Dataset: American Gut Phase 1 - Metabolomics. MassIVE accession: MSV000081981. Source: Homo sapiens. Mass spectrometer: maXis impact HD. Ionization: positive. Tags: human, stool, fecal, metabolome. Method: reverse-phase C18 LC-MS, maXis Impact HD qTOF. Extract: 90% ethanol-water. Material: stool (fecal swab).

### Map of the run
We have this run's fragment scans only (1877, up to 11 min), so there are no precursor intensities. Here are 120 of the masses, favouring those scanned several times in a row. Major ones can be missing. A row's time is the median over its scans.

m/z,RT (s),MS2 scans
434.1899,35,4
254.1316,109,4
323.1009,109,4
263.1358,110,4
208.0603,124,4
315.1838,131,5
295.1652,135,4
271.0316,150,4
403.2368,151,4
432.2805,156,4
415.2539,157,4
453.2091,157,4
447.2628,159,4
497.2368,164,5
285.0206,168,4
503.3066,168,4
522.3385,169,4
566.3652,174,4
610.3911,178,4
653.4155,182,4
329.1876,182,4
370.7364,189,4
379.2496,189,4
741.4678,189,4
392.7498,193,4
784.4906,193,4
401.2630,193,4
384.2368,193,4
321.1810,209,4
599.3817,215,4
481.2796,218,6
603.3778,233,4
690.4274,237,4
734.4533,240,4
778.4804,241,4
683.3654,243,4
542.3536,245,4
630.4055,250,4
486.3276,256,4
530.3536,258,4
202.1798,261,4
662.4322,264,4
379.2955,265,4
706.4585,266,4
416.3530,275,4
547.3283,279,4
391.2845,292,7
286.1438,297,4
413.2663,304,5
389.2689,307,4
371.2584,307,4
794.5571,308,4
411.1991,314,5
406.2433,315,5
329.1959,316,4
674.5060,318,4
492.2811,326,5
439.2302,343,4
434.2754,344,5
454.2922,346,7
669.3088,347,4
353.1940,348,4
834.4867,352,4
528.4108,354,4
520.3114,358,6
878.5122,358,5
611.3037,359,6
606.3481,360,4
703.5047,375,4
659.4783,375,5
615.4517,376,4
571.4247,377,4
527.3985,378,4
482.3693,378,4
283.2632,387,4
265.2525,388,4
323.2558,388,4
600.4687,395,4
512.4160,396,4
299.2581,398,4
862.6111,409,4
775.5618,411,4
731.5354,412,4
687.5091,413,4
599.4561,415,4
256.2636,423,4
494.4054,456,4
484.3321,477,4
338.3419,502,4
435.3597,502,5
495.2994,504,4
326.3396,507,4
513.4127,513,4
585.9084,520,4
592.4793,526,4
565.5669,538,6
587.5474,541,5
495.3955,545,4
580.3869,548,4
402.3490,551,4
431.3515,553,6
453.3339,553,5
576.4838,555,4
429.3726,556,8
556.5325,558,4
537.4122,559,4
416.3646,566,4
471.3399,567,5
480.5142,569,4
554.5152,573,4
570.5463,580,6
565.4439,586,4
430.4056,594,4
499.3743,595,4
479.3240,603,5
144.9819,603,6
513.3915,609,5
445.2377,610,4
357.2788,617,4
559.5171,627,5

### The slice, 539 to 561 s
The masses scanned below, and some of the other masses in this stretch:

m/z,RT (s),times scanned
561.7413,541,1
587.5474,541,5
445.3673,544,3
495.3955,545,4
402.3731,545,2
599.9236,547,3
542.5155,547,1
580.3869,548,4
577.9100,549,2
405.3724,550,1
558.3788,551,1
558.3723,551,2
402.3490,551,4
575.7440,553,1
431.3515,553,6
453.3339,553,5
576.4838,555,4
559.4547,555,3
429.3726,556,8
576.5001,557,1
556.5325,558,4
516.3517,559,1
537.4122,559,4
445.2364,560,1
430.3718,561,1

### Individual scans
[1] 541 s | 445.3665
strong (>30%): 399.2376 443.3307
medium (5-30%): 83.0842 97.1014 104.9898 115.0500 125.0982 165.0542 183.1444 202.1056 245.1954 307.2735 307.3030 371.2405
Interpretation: The ion is C29H49O3+. This scan alone may not settle the call. Some main peaks are unassigned, so the spectrum may be mixed.

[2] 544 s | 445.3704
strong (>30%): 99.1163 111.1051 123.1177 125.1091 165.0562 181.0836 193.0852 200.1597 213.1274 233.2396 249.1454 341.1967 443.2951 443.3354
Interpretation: Tentative composition C29H49O3+. This scan alone may not settle the call.

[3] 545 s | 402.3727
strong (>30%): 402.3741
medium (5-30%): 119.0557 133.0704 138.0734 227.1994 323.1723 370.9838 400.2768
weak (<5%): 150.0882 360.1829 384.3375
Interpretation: Tentative composition C27H48NO+. This scan alone may not settle the call.

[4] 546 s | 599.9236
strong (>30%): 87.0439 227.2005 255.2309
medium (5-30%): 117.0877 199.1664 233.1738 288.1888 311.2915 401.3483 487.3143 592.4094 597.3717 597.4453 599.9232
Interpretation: Low-mass fragments fit 87.0439 C4H7O2+.

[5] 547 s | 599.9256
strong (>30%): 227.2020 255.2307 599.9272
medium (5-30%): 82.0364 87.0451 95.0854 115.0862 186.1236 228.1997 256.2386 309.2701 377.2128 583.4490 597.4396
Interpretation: Low-mass fragments fit 115.0862 C5H11N2O+, 95.0854 C7H11+.

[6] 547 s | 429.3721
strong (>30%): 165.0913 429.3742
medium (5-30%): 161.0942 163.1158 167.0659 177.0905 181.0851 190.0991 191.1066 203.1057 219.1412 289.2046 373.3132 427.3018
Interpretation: Tentative composition C29H49O2+.

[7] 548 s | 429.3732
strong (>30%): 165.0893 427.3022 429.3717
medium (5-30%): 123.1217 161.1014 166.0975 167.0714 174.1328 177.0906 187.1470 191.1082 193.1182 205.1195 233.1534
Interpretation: Tentative composition C29H49O2+. Some main peaks are unassigned, so the spectrum may be mixed.

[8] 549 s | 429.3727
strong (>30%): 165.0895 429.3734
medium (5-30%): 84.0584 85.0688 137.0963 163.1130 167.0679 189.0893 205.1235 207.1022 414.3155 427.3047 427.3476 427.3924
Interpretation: Tentative composition C29H49O2+.

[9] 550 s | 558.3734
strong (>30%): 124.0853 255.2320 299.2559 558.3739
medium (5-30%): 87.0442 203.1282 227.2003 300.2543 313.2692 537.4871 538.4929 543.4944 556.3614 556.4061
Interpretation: Low-mass fragments fit 87.0442 C4H7O2+.

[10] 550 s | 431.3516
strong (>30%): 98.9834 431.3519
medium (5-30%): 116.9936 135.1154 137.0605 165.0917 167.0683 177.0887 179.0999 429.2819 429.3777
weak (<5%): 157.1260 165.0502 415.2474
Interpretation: Tentative composition C28H47O3+. This scan alone may not settle the call. Some main peaks are unassigned, so the spectrum may be mixed.

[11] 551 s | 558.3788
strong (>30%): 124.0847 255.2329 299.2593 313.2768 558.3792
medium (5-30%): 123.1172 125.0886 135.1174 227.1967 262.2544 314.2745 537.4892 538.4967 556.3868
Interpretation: Low-mass fragments fit 135.1174 C10H15+, 123.1172 C9H15+.

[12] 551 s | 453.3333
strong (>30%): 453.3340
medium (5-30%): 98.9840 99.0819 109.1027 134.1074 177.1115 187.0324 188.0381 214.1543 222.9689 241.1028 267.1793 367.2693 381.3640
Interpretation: Tentative composition C30H45O3+. This scan alone may not settle the call.

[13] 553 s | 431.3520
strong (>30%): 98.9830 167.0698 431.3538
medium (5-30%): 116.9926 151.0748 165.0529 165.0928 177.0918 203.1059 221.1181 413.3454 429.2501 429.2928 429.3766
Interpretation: Tentative composition C28H47O3+. This scan alone may not settle the call.

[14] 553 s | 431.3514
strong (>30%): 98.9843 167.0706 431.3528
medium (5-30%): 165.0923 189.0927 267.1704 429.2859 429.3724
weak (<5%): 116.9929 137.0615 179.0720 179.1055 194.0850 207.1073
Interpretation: Tentative composition C28H47O3+. This scan alone may not settle the call.

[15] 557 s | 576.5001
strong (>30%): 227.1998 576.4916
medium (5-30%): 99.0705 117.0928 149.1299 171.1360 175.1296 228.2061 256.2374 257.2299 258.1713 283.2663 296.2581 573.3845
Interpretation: No confident match or formula.

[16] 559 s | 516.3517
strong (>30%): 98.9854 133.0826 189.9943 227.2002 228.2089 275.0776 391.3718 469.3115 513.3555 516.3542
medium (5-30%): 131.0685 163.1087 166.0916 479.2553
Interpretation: Tentative composition C27H50NO8+. The call may need more than this one scan.

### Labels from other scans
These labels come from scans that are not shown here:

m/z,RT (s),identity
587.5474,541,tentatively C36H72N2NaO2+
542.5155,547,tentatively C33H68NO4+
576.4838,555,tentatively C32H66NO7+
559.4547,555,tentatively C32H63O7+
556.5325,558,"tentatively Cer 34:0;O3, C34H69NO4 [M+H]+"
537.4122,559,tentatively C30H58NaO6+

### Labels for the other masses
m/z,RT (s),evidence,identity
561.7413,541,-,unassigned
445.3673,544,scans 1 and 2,probably C29H49O3+ (the spectrum may be mixed)
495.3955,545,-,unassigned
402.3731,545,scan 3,tentatively C27H48NO+
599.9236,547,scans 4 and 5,unassigned
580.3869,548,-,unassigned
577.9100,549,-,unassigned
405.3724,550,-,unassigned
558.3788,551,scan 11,unassigned
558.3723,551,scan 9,unassigned
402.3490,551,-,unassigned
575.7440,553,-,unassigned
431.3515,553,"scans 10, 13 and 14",tentatively C28H47O3+ (the spectrum may be mixed)
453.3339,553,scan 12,tentatively C30H45O3+
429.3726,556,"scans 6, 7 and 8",tentatively C29H49O2+
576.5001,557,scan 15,unassigned
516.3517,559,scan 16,tentatively C27H50NO8+
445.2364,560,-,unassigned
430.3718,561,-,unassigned